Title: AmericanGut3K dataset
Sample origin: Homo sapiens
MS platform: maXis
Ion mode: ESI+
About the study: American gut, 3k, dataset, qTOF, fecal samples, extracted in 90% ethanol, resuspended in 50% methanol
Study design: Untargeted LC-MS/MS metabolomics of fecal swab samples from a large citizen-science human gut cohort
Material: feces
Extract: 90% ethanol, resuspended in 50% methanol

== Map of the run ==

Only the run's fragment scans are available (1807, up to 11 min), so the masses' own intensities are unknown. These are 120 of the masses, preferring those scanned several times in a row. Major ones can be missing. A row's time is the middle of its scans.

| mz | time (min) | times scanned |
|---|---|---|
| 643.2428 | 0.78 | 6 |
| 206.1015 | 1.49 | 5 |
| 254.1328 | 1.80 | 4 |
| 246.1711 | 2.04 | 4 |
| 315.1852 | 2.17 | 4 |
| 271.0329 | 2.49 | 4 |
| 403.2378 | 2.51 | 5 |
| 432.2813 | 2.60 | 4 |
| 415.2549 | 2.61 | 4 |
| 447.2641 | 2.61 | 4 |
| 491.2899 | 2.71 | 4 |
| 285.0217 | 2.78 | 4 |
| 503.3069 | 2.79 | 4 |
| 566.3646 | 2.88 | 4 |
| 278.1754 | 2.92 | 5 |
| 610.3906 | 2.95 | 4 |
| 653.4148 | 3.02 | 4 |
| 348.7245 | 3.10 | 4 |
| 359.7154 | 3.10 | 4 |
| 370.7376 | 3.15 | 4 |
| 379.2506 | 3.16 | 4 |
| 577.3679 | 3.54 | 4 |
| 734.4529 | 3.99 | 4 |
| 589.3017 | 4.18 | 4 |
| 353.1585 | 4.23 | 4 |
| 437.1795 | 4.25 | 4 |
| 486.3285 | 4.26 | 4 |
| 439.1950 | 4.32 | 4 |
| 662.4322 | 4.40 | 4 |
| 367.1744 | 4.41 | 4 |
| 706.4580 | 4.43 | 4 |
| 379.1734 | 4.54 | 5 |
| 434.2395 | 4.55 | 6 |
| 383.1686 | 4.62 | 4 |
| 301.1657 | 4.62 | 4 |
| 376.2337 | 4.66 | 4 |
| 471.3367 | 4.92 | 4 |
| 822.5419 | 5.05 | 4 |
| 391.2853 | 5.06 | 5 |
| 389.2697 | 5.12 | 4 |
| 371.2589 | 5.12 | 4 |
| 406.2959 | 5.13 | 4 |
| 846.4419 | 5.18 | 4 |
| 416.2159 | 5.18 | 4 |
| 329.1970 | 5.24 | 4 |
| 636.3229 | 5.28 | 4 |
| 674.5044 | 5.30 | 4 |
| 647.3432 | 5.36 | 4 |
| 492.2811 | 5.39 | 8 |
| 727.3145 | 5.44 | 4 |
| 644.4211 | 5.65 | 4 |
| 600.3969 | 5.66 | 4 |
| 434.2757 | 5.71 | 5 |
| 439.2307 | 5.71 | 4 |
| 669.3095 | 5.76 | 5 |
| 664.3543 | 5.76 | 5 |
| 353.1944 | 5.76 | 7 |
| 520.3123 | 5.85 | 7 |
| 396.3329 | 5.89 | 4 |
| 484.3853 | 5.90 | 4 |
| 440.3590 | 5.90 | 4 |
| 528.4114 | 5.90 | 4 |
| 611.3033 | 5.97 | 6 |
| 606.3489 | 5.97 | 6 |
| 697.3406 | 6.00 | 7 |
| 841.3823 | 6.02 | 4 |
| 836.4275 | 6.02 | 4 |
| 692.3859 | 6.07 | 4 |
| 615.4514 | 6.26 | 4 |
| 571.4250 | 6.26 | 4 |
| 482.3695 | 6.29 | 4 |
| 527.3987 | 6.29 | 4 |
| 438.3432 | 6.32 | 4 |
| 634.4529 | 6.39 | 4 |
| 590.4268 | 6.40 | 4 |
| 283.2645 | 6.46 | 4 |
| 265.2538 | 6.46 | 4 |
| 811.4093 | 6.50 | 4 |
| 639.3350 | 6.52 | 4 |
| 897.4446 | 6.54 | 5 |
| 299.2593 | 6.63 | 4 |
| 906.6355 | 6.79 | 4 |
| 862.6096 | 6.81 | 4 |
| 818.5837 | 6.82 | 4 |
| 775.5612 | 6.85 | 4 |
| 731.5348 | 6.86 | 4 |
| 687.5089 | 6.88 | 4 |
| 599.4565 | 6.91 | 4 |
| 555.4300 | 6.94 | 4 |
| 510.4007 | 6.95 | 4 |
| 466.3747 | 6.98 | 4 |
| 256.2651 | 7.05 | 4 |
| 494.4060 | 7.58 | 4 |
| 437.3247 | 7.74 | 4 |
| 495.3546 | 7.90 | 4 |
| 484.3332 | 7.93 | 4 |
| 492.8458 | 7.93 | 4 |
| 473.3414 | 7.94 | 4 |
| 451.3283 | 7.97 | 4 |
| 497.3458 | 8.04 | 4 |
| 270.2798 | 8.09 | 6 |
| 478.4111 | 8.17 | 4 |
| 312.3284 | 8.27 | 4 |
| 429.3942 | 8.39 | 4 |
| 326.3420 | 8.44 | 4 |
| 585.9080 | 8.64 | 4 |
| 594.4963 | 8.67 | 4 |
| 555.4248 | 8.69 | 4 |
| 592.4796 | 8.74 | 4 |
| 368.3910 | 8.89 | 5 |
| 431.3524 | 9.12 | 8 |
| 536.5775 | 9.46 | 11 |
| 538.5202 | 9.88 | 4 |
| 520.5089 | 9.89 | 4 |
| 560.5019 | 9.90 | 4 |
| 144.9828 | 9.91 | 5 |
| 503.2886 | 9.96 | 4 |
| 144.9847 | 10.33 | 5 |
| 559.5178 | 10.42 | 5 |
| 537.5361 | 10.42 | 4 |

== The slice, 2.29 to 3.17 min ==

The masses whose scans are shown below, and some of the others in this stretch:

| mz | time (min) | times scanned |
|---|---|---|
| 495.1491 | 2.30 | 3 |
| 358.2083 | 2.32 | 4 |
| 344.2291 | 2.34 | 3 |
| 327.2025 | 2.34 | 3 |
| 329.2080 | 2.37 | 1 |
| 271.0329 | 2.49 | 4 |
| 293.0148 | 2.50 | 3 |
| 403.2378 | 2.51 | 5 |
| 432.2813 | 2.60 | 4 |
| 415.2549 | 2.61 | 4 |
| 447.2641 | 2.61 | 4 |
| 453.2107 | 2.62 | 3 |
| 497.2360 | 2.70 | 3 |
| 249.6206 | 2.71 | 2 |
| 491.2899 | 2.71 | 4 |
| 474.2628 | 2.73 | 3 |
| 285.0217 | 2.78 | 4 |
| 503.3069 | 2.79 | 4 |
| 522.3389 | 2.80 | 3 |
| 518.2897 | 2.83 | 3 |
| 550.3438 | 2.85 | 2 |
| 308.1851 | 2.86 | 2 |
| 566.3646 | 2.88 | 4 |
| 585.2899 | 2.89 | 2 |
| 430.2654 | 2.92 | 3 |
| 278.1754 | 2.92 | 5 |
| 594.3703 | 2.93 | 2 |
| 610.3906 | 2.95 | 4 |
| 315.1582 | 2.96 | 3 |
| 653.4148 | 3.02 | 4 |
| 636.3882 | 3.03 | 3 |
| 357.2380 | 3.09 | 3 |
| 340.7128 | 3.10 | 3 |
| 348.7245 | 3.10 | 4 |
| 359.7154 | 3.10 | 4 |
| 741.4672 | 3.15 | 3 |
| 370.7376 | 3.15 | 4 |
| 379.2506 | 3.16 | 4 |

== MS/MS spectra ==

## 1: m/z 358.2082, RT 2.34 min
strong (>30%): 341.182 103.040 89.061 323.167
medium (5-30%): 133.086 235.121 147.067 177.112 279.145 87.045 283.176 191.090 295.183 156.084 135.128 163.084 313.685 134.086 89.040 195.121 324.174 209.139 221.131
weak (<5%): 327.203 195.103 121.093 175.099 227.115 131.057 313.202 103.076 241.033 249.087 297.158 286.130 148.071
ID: Reads as magnesium adduct ion (MgC16H33N3O2Cl+). Estimated probability 0.54.

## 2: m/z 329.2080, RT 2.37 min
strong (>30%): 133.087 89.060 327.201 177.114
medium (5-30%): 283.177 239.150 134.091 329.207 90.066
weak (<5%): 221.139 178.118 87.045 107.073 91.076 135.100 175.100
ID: Tentative composition C14H31O8+. The selected precursor is its M+2 isotope peak. Estimated probability 0.57.

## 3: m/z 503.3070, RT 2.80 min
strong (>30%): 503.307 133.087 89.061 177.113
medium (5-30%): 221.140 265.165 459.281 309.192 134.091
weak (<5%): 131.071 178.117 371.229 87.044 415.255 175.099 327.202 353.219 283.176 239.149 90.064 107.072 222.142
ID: Composition C22H47O12+; not identified further. This scan alone may not settle the call.

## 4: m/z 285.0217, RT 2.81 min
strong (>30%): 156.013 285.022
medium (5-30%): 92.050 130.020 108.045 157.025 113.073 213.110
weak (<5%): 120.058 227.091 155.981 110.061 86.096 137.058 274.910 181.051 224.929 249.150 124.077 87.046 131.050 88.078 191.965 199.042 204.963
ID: Composition C10H10ClN4O2S+; not identified further. This scan alone may not settle the call.

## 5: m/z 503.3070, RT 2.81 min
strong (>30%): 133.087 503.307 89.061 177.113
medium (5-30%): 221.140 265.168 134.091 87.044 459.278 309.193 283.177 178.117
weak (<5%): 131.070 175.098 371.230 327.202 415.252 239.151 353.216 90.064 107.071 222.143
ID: Composition C22H47O12+; not identified further. This scan alone may not settle the call.

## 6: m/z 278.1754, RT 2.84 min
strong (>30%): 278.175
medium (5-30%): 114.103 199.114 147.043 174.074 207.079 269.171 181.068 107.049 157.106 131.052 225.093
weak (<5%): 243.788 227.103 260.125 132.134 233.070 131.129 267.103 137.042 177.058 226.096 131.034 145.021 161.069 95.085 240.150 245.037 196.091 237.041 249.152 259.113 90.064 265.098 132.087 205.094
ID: Tentative composition C16H24NO3+.

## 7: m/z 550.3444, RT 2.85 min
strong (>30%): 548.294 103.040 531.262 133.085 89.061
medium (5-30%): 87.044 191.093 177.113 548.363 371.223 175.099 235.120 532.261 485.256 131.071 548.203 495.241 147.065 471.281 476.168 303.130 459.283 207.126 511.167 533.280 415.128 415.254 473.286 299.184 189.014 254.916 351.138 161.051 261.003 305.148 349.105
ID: Tentative composition C23H52NO13+.

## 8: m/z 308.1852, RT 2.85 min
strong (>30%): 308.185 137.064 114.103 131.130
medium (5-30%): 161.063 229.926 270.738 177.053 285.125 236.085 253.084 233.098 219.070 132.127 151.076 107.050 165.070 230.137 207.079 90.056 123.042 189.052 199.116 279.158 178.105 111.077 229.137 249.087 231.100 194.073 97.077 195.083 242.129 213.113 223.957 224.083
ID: Tentative composition C17H26NO4+. Much of the strong signal is not assigned to this ion.

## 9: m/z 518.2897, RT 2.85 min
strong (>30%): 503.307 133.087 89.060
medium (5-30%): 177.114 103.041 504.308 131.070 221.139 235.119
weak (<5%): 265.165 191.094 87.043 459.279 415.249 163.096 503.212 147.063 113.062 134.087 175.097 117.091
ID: Low-mass fragments fit 131.070 C6H11O3+, 89.060 C4H9O2+. Commonly read as 89.060 (polyethylene glycol unit), though other structures fit.

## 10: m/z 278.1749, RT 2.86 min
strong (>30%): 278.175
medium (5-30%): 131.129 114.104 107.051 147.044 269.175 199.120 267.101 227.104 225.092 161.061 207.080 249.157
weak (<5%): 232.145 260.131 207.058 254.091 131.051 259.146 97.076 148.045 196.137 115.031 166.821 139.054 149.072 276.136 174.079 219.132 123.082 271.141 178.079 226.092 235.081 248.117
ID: Likely formula C16H23NO3 ([M+H]+, ion C16H24NO3+).

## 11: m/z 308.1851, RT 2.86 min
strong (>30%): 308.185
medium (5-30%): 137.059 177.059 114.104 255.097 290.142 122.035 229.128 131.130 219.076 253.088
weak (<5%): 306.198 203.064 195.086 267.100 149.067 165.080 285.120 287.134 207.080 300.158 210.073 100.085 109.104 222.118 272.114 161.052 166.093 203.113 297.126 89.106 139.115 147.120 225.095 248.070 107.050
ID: Tentative composition C17H26NO4+.

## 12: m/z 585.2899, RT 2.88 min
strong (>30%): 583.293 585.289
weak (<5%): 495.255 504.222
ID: Tentative composition C24H50KO13+. This scan alone may not settle the call.

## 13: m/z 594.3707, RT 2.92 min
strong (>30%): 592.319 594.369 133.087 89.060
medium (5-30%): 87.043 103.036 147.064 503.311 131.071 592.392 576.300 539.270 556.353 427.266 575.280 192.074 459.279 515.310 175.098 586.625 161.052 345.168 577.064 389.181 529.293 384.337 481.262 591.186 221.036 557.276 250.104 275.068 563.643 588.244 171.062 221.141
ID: Tentative composition C25H56NO14+. This scan alone may not settle the call.

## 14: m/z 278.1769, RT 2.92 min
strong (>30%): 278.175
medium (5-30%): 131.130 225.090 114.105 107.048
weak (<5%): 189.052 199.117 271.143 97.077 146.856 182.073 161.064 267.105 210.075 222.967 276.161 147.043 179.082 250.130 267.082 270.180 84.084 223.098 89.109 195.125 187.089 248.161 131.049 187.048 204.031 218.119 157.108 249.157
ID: Tentative composition C16H24NO3+. This scan alone may not settle the call.

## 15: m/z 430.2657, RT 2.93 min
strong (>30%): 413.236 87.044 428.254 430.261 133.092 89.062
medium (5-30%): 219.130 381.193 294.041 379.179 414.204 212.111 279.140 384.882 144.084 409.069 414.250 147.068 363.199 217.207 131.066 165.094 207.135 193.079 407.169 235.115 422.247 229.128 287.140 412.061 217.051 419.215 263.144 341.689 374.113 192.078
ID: Composition C18H40NO10+; not identified further. This scan alone may not settle the call. Much of the strong signal is not assigned to this ion.

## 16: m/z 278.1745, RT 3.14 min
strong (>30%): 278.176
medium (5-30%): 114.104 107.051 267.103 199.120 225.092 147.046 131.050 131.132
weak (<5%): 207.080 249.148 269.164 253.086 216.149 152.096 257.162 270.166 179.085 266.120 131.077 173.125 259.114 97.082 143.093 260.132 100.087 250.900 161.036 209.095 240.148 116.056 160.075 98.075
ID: Tentative composition C16H24NO3+. This scan alone may not settle the call.

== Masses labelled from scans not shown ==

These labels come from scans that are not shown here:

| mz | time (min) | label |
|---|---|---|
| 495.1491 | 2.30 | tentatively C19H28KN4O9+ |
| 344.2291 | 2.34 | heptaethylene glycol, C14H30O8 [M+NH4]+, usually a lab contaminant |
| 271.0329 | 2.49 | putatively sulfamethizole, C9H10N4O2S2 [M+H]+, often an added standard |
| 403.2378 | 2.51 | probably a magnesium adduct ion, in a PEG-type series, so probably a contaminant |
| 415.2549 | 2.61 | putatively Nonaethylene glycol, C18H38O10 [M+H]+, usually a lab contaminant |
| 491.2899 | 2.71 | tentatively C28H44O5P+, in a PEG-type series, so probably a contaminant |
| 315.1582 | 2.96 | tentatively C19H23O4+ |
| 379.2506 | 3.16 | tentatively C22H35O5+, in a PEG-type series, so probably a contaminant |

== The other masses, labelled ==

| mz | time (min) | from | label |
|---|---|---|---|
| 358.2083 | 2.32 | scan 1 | probably a magnesium adduct ion |
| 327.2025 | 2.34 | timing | probably [M+H]+ of the molecule that gives 344.2291 (heptaethylene glycol), usually a lab contaminant |
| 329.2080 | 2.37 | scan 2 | perhaps an isotope peak of C14H31O8+ |
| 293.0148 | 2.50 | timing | probably [M+Na]+ of the molecule that gives 271.0329 (putatively sulfamethizole), often an added standard |
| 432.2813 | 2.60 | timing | probably [M+NH4]+ of the molecule that gives 415.2549 (putatively Nonaethylene glycol), usually a lab contaminant |
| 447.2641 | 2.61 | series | likely a PEG-type polymer or detergent, in a series 44.026 Da apart in neutral mass |
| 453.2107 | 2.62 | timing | probably [M+K]+ of the molecule that gives 415.2549 (putatively Nonaethylene glycol), usually a lab contaminant |
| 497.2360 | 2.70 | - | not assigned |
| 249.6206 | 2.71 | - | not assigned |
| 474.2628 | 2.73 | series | likely a PEG-type polymer or detergent, in a series 44.026 Da apart in neutral mass |
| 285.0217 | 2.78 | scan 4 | probably C10H10ClN4O2S+ |
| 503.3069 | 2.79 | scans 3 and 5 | probably C22H47O12+ |
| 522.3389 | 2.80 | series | likely a PEG-type polymer or detergent, in a series 44.026 Da apart in neutral mass |
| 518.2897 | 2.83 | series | likely a PEG-type polymer or detergent, in a series 44.026 Da apart in neutral mass |
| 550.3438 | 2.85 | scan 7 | tentatively C23H52NO13+, in a PEG-type series, so probably a contaminant |
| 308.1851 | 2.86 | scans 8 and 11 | tentatively C17H26NO4+ (the spectrum may be mixed) |
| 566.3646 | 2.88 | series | likely a PEG-type polymer or detergent, in a series 44.026 Da apart in neutral mass |
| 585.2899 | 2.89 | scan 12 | tentatively C24H50KO13+ |
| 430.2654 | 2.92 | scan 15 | probably C18H40NO10+ (the spectrum may be mixed) |
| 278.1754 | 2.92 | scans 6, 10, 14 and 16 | probably C16H23NO3 [M+H]+ |
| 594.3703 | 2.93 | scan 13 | tentatively C25H56NO14+, in a PEG-type series, so probably a contaminant |
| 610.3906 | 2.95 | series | likely a PEG-type polymer or detergent, in a series 44.026 Da apart in neutral mass |
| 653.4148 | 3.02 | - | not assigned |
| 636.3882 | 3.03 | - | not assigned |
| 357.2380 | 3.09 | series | likely a PEG-type polymer or detergent, in a series 44.026 Da apart in neutral mass |
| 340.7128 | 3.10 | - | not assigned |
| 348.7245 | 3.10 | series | likely a PEG-type polymer or detergent, in a series 44.026 Da apart in neutral mass |
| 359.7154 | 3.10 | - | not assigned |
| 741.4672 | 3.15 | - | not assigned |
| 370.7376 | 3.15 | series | likely a PEG-type polymer or detergent, in a series 44.026 Da apart in neutral mass |

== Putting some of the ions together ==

- At 2.34 min, 2 masses probably come from one molecule, heptaethylene glycol (C14H30O8), usually a lab contaminant: 344.2291 [M+NH4]+ and 327.2025 [M+H]+.
- At 2.49 min, 2 masses probably come from one molecule, putatively sulfamethizole (C9H10N4O2S2), often an added standard: 271.0329 [M+H]+ and 293.0148 [M+Na]+.
- At 2.61 min, 3 masses probably come from one molecule, putatively Nonaethylene glycol (C18H38O10), usually a lab contaminant: 415.2549 [M+H]+, 432.2813 [M+NH4]+ and 453.2107 [M+K]+.